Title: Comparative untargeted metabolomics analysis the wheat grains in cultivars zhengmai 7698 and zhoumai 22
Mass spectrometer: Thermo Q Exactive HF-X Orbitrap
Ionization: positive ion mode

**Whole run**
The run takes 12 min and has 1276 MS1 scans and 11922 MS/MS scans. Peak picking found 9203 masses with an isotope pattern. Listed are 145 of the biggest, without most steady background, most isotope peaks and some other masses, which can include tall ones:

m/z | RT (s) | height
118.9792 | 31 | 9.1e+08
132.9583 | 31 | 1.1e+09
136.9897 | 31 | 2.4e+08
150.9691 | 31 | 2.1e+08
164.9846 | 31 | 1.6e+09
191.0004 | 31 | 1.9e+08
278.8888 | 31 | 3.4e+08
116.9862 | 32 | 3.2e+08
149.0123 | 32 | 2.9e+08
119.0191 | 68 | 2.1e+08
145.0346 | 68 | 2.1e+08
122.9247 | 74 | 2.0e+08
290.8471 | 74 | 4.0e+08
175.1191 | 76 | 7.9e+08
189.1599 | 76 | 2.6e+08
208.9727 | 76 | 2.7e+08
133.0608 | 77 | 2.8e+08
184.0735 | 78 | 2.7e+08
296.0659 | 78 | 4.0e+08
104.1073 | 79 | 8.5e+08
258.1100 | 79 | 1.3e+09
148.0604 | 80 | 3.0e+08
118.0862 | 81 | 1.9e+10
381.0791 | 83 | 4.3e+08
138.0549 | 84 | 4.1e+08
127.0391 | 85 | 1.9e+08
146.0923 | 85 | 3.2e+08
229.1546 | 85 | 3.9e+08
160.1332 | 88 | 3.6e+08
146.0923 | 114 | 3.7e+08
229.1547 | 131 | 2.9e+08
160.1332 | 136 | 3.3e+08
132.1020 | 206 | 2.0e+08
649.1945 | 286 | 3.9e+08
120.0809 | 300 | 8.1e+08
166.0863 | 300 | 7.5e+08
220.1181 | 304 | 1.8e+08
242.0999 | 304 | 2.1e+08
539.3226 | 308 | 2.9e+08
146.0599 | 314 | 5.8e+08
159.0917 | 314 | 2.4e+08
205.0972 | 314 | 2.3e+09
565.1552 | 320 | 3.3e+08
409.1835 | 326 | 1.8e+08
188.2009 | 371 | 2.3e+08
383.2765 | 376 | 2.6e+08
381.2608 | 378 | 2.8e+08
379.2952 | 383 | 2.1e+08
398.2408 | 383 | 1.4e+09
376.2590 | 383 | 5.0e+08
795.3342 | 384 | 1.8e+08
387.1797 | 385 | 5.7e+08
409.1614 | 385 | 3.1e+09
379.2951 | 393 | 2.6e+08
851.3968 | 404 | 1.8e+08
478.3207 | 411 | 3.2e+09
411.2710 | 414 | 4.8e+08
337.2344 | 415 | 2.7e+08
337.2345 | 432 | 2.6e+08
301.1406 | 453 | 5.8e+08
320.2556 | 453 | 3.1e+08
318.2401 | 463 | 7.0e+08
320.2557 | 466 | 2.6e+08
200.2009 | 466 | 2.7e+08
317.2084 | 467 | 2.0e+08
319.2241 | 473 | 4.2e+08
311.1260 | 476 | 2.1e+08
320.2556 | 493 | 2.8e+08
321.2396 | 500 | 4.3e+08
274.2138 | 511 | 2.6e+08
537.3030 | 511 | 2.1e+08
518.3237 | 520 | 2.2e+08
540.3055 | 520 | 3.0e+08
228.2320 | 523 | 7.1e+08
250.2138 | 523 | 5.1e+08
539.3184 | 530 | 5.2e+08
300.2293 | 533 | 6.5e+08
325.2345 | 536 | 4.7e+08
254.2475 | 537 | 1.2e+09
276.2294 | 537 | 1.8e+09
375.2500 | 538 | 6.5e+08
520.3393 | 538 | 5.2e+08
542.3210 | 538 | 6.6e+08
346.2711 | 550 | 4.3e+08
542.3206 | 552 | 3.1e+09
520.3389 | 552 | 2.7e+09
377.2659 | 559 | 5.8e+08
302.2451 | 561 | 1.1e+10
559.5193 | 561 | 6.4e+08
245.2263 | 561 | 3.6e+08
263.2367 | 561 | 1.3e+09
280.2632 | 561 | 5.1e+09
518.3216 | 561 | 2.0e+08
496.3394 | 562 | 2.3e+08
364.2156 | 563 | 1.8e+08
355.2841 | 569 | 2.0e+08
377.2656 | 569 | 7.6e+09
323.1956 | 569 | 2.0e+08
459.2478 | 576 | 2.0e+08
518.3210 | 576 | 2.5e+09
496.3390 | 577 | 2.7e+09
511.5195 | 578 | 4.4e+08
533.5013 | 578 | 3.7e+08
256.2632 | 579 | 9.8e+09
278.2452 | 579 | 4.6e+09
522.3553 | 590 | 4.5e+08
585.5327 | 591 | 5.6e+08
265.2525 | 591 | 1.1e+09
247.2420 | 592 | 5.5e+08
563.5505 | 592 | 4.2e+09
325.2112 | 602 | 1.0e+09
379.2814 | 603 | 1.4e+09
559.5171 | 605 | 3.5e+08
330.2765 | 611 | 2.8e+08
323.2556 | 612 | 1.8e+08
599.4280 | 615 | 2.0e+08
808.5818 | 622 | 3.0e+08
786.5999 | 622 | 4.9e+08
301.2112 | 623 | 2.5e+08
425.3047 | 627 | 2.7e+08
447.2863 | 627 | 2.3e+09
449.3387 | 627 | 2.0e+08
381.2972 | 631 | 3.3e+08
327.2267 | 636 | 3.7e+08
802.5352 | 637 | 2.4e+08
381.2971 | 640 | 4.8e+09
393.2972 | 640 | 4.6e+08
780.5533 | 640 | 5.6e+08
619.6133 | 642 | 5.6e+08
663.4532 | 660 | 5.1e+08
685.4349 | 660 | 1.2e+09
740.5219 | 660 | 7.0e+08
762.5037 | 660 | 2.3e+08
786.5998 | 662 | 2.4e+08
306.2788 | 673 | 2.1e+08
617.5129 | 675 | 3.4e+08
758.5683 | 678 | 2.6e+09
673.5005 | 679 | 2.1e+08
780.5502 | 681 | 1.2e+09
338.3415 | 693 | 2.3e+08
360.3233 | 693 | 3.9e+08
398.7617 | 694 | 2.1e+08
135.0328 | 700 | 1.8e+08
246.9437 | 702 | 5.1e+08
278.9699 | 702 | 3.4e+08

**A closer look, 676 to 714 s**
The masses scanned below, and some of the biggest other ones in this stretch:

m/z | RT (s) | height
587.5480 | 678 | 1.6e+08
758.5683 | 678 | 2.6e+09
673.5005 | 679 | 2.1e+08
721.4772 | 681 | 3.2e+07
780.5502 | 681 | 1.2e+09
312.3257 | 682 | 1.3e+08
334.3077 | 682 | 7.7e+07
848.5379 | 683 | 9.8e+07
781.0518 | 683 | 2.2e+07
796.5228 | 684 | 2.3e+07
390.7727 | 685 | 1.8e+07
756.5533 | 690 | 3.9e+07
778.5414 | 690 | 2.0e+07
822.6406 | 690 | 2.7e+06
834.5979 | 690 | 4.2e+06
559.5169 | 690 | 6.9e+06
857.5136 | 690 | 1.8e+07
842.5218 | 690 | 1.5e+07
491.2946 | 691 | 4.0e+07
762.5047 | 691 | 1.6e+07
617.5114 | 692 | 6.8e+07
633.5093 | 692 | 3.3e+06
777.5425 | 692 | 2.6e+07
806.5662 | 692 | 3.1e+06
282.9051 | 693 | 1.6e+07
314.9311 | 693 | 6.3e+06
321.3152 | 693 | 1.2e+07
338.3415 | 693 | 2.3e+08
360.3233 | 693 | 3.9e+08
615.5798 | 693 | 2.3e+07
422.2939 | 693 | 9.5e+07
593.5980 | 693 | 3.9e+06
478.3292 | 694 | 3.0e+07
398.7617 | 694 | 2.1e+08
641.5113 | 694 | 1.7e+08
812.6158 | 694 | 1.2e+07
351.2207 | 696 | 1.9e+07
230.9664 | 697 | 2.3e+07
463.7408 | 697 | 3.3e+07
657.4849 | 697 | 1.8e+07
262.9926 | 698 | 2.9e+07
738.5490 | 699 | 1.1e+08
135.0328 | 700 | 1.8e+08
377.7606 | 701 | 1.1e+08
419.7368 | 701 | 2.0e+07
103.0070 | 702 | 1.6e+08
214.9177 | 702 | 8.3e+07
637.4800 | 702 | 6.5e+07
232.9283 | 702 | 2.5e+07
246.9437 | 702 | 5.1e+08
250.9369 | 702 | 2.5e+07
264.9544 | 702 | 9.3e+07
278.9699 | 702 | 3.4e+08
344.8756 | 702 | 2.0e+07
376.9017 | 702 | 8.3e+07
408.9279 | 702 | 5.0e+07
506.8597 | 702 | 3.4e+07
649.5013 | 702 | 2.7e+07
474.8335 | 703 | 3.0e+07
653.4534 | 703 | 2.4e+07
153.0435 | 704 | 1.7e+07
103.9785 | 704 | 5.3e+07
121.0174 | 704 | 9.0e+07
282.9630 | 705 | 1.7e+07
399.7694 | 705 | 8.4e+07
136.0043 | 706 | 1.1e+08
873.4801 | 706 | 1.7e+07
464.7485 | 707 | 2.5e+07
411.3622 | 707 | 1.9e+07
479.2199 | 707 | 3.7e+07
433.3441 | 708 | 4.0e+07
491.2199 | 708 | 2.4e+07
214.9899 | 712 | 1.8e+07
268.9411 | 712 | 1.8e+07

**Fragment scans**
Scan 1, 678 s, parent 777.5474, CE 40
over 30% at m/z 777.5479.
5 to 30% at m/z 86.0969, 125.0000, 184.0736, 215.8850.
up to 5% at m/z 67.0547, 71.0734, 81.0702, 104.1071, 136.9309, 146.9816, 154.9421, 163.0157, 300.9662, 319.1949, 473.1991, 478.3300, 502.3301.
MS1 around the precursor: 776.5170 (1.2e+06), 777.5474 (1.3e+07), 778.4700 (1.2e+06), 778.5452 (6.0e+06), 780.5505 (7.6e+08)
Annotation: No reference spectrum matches. Formula: undetermined. By mass alone: 104.1071 C5H14NO+, 86.0969 C5H12N+, 81.0702 C6H9+, 67.0547 C5H7+.

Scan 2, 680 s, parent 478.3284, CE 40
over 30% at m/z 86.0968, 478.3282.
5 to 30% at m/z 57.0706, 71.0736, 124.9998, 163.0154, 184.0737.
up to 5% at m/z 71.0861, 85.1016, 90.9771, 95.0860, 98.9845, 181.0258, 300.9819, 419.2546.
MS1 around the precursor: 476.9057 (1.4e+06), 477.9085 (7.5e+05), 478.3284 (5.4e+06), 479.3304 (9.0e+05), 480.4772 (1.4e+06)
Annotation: [M+H-H2O]+ of LPC 16:0, C24H50NO7P. Confidence 0.93.
Peak assignments:
m/z 57.0706 C4H9+
m/z 71.0861 C5H11+
m/z 85.1016 C6H13+
m/z 86.0968 C5H12N+
m/z 95.0860 C7H11+
m/z 98.9845 H4O4P+
m/z 124.9998 C2H6O4P+
m/z 163.0154 C5H8O4P+
m/z 181.0258 C5H10O5P+
m/z 184.0737 C5H15NO4P+
m/z 478.3282 C24H49NO6P+ (precursor)

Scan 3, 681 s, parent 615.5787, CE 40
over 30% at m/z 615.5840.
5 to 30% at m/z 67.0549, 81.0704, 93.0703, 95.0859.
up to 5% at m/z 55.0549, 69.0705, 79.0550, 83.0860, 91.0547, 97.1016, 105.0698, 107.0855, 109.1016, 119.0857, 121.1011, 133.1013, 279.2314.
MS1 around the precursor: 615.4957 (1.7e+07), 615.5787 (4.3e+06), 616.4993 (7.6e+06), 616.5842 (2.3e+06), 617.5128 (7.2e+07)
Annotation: [M+Na]+ of C38H76N2O2; a weak lead is CCCCCCCCCCCCCCCCCC(=O)NCCNC(=O)CCCCCCCCCCCCCCCCC or something close to it. Another ion of the same compound would help confirm this. Confidence 0.65. The spectrum may be mixed.
Peak assignments:
m/z 55.0549 C4H7+
m/z 67.0549 C5H7+
m/z 69.0705 C5H9+
m/z 79.0550 C6H7+
m/z 81.0704 C6H9+
m/z 83.0860 C6H11+
m/z 91.0547 C7H7+
m/z 93.0703 C7H9+
m/z 95.0859 C7H11+
m/z 97.1016 C7H13+
m/z 105.0698 C8H9+
m/z 107.0855 C8H11+
m/z 109.1016 C8H13+
m/z 119.0857 C9H11+
m/z 121.1011 C9H13+
m/z 133.1013 C10H13+
m/z 279.2314 C16H32NaO2+
m/z 615.5840 C38H76N2NaO2+ (precursor)

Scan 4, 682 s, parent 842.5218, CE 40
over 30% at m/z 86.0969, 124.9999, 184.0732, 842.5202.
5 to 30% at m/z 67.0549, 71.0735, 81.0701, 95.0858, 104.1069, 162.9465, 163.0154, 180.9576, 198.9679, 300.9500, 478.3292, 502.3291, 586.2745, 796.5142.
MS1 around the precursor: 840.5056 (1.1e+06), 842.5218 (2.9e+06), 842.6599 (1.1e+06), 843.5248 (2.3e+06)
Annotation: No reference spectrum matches. Formula: undetermined. By mass alone: 104.1069 C5H14NO+, 95.0858 C7H11+, 86.0969 C5H12N+, 81.0701 C6H9+, 67.0549 C5H7+.

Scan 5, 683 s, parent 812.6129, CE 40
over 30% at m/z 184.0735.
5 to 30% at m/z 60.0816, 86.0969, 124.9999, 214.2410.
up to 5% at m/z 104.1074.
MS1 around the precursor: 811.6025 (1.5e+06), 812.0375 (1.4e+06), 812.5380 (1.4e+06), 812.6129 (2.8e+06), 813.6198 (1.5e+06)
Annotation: phosphatidylcholine; PC 38:3; C46H86NO8P; [M+H]+.
Peak assignments:
m/z 60.0816 C3H10N+
m/z 86.0969 C5H12N+
m/z 104.1074 C5H14NO+
m/z 124.9999 C2H6O4P+
m/z 184.0735 C5H15NO4P+

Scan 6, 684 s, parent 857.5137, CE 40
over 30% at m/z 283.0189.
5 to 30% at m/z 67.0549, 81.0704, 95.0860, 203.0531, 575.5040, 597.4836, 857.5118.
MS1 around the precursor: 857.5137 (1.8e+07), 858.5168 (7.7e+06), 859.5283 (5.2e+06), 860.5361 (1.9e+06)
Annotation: Likely formula C43H79O13P ([M+Na]+, ion C43H79NaO13P+). Confidence 0.98. Class: Glycerophospholipids.
Peak assignments:
m/z 67.0549 C5H7+
m/z 81.0704 C6H9+
m/z 95.0860 C7H11+
m/z 203.0531 C6H12NaO6+
m/z 283.0189 C6H13NaO9P+
m/z 857.5118 C43H79NaO13P+ (precursor)

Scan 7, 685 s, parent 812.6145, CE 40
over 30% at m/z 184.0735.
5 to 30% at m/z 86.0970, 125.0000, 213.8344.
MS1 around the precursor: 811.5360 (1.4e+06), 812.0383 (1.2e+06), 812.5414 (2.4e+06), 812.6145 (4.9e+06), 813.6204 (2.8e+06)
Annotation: phosphatidylcholine; PC 38:3; C46H86NO8P; [M+H]+.
Peak assignments:
m/z 86.0970 C5H12N+
m/z 125.0000 C2H6O4P+
m/z 184.0735 C5H15NO4P+

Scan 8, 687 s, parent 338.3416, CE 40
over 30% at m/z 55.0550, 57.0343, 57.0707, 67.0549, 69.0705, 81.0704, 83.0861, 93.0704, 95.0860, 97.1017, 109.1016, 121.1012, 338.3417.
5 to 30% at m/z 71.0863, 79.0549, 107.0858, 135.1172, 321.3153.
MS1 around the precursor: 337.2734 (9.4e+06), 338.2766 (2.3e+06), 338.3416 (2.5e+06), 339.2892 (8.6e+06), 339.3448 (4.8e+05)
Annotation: Level 3: C22H43NO | [M+H]+ | FA 22:1 amide or isomer. The chain is known only by its carbons and double bonds. Class: fatty acid amide.
Peak assignments:
m/z 55.0550 C4H7+
m/z 57.0343 C3H5O+
m/z 57.0707 C4H9+
m/z 67.0549 C5H7+
m/z 69.0705 C5H9+
m/z 71.0863 C5H11+
m/z 81.0704 C6H9+
m/z 83.0861 C6H11+
m/z 93.0704 C7H9+
m/z 95.0860 C7H11+
m/z 97.1017 C7H13+
m/z 107.0858 C8H11+
m/z 109.1016 C8H13+
m/z 121.1012 C9H13+
m/z 135.1172 C10H15+
m/z 338.3417 C22H44NO+ (precursor)

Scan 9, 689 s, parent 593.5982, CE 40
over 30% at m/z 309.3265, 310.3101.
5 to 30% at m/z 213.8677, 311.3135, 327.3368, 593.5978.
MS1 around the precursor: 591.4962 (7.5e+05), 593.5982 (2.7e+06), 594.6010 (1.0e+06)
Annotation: Comes out with scan 3, and the two masses fit one molecule, C38H76N2O2, as [M+Na]+ there and [M+H]+ here. [M+H]+ of C38H76N2O2; probably CCCCCCCCCCCCCCCCCC(=O)NCCNC(=O)CCCCCCCCCCCCCCCCC or a near isomer. Confidence 0.74. Class: Fatty Acyls.
Peak assignments:
m/z 309.3265 C20H41N2+
m/z 310.3101 C20H40NO+
m/z 327.3368 C20H43N2O+
m/z 593.5978 C38H77N2O2+ (precursor)

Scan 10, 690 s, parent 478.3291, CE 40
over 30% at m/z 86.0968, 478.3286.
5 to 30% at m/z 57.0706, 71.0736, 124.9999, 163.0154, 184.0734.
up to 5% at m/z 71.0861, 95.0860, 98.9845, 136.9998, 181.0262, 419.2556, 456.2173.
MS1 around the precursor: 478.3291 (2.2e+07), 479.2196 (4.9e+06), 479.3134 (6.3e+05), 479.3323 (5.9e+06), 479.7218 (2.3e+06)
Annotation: The ion is C24H49NO6P+. Confidence 0.98. Class: Glycerophospholipids.
Peak assignments:
m/z 57.0706 C4H9+
m/z 71.0861 C5H11+
m/z 86.0968 C5H12N+
m/z 95.0860 C7H11+
m/z 98.9845 H4O4P+
m/z 124.9999 C2H6O4P+
m/z 136.9998 C3H6O4P+
m/z 163.0154 C5H8O4P+
m/z 181.0262 C5H10O5P+
m/z 184.0734 C5H15NO4P+
m/z 419.2556 C21H40O6P+ loss of C3H9N
m/z 478.3286 C24H49NO6P+ (precursor)

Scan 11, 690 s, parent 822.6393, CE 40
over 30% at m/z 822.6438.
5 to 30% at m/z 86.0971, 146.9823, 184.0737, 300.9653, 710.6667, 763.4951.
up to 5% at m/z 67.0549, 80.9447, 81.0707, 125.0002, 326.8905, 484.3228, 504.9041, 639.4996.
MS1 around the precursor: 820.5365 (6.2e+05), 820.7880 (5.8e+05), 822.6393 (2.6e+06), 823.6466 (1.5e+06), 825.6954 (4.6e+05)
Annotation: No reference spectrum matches. Formula: undetermined. By mass alone: 86.0971 C5H12N+, 81.0707 C6H9+, 67.0549 C5H7+.

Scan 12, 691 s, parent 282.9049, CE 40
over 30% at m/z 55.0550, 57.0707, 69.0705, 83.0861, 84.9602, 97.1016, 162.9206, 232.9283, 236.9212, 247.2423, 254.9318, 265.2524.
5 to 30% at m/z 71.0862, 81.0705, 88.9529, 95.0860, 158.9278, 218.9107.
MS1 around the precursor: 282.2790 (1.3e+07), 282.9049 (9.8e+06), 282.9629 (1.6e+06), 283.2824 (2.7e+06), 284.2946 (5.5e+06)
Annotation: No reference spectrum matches. Formula: undetermined. By mass alone: 81.0705 C6H9+, 71.0862 C5H11+, 69.0705 C5H9+, 57.0707 C4H9+, 55.0550 C4H7+. The spectrum may be mixed.

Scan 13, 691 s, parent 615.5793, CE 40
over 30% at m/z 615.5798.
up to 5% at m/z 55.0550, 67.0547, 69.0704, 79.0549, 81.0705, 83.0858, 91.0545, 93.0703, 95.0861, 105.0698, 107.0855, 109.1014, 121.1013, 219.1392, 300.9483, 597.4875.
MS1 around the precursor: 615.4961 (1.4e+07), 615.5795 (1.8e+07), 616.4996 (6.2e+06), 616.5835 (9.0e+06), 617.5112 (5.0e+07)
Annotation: Appears at about the same time as scan 9, and together they fit one molecule, C38H76N2O2, as [M+H]+ there and [M+Na]+ here. [M+Na]+ of C38H76N2O2; probably CCCCCCCCCCCCCCCCCC(=O)NCCNC(=O)CCCCCCCCCCCCCCCCC or a near isomer. Confidence 0.71. Class: Fatty Acyls. Another ion of the same compound would help confirm this.
Peak assignments:
m/z 55.0550 C4H7+
m/z 67.0547 C5H7+
m/z 69.0704 C5H9+
m/z 79.0549 C6H7+
m/z 81.0705 C6H9+
m/z 83.0858 C6H11+
m/z 91.0545 C7H7+
m/z 93.0703 C7H9+
m/z 95.0861 C7H11+
m/z 105.0698 C8H9+
m/z 107.0855 C8H11+
m/z 109.1014 C8H13+
m/z 121.1013 C9H13+
m/z 615.5798 C38H76N2NaO2+ (precursor)

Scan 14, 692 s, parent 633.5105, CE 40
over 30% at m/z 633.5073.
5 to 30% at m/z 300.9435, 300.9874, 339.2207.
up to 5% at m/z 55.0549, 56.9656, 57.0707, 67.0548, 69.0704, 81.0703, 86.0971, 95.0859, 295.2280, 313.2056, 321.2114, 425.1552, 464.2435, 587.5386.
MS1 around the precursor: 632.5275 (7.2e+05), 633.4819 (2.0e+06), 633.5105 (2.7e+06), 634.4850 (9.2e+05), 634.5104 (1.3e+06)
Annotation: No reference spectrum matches. Formula: undetermined. By mass alone: 95.0859 C7H11+, 86.0971 C5H12N+, 81.0703 C6H9+, 69.0704 C5H9+, 67.0548 C5H7+, 57.0707 C4H9+, 55.0549 C4H7+. Often a marker: 86.0971 (leucine or isoleucine immonium); isomers are possible.

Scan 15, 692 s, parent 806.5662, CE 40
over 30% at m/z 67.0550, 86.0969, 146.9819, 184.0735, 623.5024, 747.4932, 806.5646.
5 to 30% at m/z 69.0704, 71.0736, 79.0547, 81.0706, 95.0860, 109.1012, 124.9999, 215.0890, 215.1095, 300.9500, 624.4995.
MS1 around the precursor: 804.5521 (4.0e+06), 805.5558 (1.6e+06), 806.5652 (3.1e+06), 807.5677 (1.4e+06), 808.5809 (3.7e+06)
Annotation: Likely formula C44H82NO8P ([M+Na]+, ion C44H82NNaO8P+). Confidence 0.81. Class: Glycerophospholipids.
Peak assignments:
m/z 67.0550 C5H7+
m/z 69.0704 C5H9+
m/z 79.0547 C6H7+
m/z 81.0706 C6H9+
m/z 86.0969 C5H12N+
m/z 95.0860 C7H11+
m/z 109.1012 C8H13+
m/z 146.9819 C2H5NaO4P+
m/z 215.0890 C8H16NaO5+
m/z 747.4932 C41H73NaO8P+ loss of C3H9N
m/z 806.5646 C44H82NNaO8P+ (precursor)

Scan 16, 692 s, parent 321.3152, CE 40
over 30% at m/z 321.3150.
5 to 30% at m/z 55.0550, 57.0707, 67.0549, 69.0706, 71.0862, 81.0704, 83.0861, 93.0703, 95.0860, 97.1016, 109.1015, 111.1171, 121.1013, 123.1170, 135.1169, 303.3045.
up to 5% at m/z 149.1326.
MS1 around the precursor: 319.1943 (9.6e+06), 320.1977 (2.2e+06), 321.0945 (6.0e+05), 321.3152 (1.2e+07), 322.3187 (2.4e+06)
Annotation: Elutes with scan 8, and the two masses fit one molecule, C22H43NO, as [M+H]+ there and [M+H-NH3]+ here. The ion is then C22H41O+.
Peak assignments:
m/z 55.0550 C4H7+
m/z 57.0707 C4H9+
m/z 67.0549 C5H7+
m/z 69.0706 C5H9+
m/z 71.0862 C5H11+
m/z 81.0704 C6H9+
m/z 83.0861 C6H11+
m/z 93.0703 C7H9+
m/z 95.0860 C7H11+
m/z 97.1016 C7H13+
m/z 109.1015 C8H13+
m/z 111.1171 C8H15+
m/z 121.1013 C9H13+
m/z 123.1170 C9H15+ loss of C13H26O
m/z 135.1169 C10H15+ loss of C12H26O
m/z 149.1326 C11H17+ loss of C11H24O
m/z 303.3045 C22H39+ loss of H2O
m/z 321.3150 C22H41O+ (precursor)

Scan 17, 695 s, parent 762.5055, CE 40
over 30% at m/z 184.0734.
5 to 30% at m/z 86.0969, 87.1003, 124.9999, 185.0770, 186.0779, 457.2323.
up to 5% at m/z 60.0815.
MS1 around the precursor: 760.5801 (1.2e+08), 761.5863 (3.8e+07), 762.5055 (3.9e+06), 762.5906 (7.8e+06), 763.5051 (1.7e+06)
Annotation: Best ion formula, uncertain: C41H74NNaO8P+. Confidence 0.78. Class: Glycerophospholipids. The spectrum may be mixed.
Peak assignments:
m/z 60.0815 C3H10N+
m/z 86.0969 C5H12N+
m/z 457.2323 C21H39NaO7P+

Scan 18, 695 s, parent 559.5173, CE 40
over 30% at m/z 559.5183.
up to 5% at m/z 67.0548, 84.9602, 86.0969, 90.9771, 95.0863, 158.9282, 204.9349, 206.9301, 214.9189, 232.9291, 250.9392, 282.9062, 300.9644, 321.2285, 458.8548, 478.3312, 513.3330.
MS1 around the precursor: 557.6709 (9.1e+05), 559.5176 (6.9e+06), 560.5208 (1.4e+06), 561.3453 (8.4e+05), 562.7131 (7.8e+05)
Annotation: Likely inorganic or metal-containing ion. This scan alone may not settle the call. Confidence 0.78.

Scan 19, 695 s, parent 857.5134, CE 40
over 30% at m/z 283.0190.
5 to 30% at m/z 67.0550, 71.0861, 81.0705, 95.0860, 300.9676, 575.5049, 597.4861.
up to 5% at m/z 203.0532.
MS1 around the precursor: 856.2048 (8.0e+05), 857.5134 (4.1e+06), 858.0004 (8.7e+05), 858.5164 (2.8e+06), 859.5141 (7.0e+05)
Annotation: Likely formula C43H79O13P ([M+Na]+, ion C43H79NaO13P+). Confidence 0.97. Class: Glycerophospholipids.
Peak assignments:
m/z 67.0550 C5H7+
m/z 71.0861 C5H11+
m/z 81.0705 C6H9+
m/z 95.0860 C7H11+
m/z 203.0532 C6H12NaO6+
m/z 283.0190 C6H13NaO9P+

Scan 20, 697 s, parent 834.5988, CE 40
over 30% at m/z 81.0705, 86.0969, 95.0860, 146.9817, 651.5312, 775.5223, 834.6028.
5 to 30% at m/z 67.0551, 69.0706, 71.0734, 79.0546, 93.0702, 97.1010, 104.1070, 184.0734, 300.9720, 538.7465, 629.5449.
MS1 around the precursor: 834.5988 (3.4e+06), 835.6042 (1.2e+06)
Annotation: Likely formula C46H86NO8P ([M+Na]+, ion C46H86NNaO8P+). Confidence 0.80. Class: Glycerophospholipids.
Peak assignments:
m/z 67.0551 C5H7+
m/z 69.0706 C5H9+
m/z 79.0546 C6H7+
m/z 81.0705 C6H9+
m/z 86.0969 C5H12N+
m/z 93.0702 C7H9+
m/z 95.0860 C7H11+
m/z 97.1010 C7H13+
m/z 104.1070 C5H14NO+
m/z 146.9817 C2H5NaO4P+
m/z 834.6028 C46H86NNaO8P+ (precursor)

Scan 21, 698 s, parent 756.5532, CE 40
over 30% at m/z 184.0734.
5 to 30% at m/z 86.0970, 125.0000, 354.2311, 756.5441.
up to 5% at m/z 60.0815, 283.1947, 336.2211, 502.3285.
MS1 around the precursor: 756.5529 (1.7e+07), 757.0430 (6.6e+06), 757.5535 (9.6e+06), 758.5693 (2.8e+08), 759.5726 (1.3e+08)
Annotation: PC 34:3, C42H78NO8P, [M+H]+; phosphatidylcholine by its class-specific fragments.
Peak assignments:
m/z 60.0815 C3H10N+
m/z 86.0970 C5H12N+
m/z 125.0000 C2H6O4P+
m/z 184.0734 C5H15NO4P+

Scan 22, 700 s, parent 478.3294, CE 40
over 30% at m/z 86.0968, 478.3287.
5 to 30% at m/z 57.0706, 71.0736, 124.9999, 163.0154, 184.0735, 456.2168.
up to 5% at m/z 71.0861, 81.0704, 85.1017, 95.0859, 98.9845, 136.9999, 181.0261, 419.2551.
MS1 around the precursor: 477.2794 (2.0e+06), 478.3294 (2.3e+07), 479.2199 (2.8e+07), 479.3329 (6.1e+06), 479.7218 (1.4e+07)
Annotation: The ion is C24H49NO6P+. Confidence 0.98. Class: Glycerophospholipids.
Peak assignments:
m/z 57.0706 C4H9+
m/z 71.0861 C5H11+
m/z 81.0704 C6H9+
m/z 85.1017 C6H13+
m/z 86.0968 C5H12N+
m/z 95.0859 C7H11+
m/z 98.9845 H4O4P+
m/z 124.9999 C2H6O4P+
m/z 136.9999 C3H6O4P+
m/z 163.0154 C5H8O4P+
m/z 181.0261 C5H10O5P+
m/z 184.0735 C5H15NO4P+
m/z 478.3287 C24H49NO6P+ (precursor)

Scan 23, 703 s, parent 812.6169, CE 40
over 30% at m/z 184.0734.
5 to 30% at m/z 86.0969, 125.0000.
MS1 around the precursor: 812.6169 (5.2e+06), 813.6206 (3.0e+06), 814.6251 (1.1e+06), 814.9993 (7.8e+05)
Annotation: Level 3: PC 38:3 | C46H86NO8P | [M+H]+. Sum composition; the individual chains are not resolved.
Peak assignments:
m/z 86.0969 C5H12N+
m/z 125.0000 C2H6O4P+
m/z 184.0734 C5H15NO4P+

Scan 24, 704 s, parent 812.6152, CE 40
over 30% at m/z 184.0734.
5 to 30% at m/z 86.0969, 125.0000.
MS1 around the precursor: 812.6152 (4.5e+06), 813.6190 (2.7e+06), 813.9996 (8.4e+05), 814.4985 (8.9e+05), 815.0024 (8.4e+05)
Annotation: phosphatidylcholine; PC 38:3; C46H86NO8P; [M+H]+.
Peak assignments:
m/z 86.0969 C5H12N+
m/z 125.0000 C2H6O4P+
m/z 184.0734 C5H15NO4P+

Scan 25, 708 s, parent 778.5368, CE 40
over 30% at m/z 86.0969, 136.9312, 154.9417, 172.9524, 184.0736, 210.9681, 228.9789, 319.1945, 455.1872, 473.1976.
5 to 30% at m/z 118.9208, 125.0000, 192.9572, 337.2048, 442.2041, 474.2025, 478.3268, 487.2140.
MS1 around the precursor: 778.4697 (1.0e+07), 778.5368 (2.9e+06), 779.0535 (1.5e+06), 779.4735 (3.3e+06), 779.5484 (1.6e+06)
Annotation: Best ion formula, uncertain: C44H77NO8P+. This scan alone may not settle the call. The spectrum may be mixed.

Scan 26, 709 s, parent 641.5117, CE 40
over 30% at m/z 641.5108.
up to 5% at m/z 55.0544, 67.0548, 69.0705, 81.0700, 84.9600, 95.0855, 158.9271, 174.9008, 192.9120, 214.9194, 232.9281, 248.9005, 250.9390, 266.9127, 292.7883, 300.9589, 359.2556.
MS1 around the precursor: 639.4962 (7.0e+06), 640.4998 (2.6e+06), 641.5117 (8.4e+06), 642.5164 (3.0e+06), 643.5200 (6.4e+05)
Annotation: Likely inorganic or metal-containing ion. Confidence 0.80.

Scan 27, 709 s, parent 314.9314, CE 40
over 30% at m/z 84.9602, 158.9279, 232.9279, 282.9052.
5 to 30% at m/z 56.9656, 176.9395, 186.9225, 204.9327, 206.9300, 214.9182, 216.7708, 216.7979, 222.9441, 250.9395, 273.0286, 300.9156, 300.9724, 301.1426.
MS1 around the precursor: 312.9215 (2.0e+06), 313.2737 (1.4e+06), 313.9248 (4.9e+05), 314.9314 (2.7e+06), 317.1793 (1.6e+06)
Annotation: Likely inorganic or metal-containing ion. Confidence 0.80.

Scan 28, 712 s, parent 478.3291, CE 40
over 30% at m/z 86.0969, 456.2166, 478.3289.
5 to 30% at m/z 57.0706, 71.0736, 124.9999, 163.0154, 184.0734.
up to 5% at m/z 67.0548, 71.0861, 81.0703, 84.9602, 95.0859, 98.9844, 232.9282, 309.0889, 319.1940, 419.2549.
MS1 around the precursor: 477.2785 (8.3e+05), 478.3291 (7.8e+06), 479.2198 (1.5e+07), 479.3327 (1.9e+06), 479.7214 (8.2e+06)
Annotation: The ion is C24H49NO6P+. Confidence 0.91.
Peak assignments:
m/z 57.0706 C4H9+
m/z 67.0548 C5H7+
m/z 71.0861 C5H11+
m/z 81.0703 C6H9+
m/z 86.0969 C5H12N+
m/z 95.0859 C7H11+
m/z 98.9844 H4O4P+
m/z 124.9999 C2H6O4P+
m/z 163.0154 C5H8O4P+
m/z 184.0734 C5H15NO4P+
m/z 478.3289 C24H49NO6P+ (precursor)

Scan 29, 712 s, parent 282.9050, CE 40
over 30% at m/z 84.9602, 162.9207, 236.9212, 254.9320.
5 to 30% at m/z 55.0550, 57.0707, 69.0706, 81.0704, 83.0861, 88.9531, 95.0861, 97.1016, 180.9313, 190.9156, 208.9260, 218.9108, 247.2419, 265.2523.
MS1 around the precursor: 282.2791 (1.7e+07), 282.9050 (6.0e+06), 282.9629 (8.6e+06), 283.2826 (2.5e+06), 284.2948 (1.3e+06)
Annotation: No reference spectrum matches. Formula: undetermined. By mass alone: 81.0704 C6H9+, 69.0706 C5H9+, 57.0707 C4H9+, 55.0550 C4H7+. The spectrum may be mixed.

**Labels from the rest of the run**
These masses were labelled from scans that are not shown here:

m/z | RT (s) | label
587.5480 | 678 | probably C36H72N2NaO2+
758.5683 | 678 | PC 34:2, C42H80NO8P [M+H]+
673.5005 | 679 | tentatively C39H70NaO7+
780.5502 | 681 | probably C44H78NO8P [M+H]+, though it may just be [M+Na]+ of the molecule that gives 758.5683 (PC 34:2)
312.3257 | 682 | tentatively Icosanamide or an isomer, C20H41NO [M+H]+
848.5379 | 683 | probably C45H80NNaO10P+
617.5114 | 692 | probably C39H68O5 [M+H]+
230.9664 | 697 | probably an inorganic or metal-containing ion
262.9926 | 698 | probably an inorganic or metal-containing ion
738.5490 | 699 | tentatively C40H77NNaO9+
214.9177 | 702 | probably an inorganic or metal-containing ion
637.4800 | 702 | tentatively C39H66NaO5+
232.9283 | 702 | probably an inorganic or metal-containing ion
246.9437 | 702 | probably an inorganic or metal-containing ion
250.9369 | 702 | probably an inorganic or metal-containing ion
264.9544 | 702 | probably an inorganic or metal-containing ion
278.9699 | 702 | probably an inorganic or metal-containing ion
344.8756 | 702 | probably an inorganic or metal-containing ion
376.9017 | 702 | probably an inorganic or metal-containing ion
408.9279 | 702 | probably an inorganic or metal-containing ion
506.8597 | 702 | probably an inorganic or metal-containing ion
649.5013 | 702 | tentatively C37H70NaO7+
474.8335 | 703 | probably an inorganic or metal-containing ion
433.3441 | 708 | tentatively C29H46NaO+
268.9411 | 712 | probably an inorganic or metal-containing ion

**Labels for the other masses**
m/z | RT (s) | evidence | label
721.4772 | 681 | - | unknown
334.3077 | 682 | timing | probably [M+Na]+ of the molecule that gives 312.3257 (tentatively Icosanamide or an isomer)
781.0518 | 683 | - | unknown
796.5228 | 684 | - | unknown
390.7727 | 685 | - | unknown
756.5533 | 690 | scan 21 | PC 34:3, C42H78NO8P [M+H]+
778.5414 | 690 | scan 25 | tentatively C44H77NO8P+ (the spectrum may be mixed)
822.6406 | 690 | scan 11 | unknown
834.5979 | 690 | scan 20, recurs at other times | probably C46H86NO8P [M+Na]+ (perhaps background, or a peak's tail)
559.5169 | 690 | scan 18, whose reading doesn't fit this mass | unknown
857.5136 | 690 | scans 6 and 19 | probably C43H79O13P [M+Na]+
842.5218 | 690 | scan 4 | unknown
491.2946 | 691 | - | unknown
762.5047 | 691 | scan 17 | tentatively C41H74NNaO8P+ (the spectrum may be mixed)
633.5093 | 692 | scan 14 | unknown
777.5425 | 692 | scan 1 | unknown
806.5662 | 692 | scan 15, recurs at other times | probably C44H82NO8P [M+Na]+ (perhaps background, or a peak's tail)
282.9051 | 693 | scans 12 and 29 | unknown
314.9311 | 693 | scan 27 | probably an inorganic or metal-containing ion
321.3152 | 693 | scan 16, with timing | probably [M+H-NH3]+ of the molecule that gives 338.3415 (tentatively FA 22:1 amide or an isomer), usually a lab contaminant
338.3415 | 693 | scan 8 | tentatively FA 22:1 amide or an isomer, C22H43NO [M+H]+, usually a lab contaminant
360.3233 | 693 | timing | probably [M+Na]+ of the molecule that gives 338.3415 (tentatively FA 22:1 amide or an isomer), usually a lab contaminant
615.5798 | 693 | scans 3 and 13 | likely CCCCCCCCCCCCCCCCCC(=O)NCCNC(=O)CCCCCCCCCCCCCCCCC or an isomer, C38H76N2O2 [M+Na]+, usually a lab contaminant
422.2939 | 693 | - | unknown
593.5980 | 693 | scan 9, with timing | probably [M+H]+ of the molecule that gives 615.5798 (C38H76N2O2), usually a lab contaminant
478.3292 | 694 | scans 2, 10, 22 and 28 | LPC 16:0, C24H50NO7P [M+H-H2O]+
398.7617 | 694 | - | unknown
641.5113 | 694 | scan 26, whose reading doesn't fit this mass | unknown
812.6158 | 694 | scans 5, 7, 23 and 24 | PC 38:3, C46H86NO8P [M+H]+
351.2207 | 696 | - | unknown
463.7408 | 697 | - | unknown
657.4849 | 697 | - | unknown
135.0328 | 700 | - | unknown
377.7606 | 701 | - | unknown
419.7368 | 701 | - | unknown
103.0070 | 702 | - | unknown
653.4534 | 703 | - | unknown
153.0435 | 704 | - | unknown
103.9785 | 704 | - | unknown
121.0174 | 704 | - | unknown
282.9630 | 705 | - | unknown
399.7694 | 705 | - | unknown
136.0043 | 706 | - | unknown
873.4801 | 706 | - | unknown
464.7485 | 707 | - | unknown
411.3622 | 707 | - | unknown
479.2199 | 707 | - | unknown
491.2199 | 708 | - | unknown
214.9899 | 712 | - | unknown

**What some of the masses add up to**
- At 682 s, 2 masses probably come from one molecule, tentatively Icosanamide or an isomer (C20H41NO): 312.3257 [M+H]+ and 334.3077 [M+Na]+.
- At 693 s, 2 masses probably come from one molecule, likely CCCCCCCCCCCCCCCCCC(=O)NCCNC(=O)CCCCCCCCCCCCCCCCC or an isomer (C38H76N2O2), usually a lab contaminant: 615.5798 [M+Na]+ and 593.5980 [M+H]+.
- At 693 s, 3 masses probably come from one molecule, tentatively FA 22:1 amide or an isomer (C22H43NO), usually a lab contaminant: 338.3415 [M+H]+, 360.3233 [M+Na]+ and 321.3152 [M+H-NH3]+.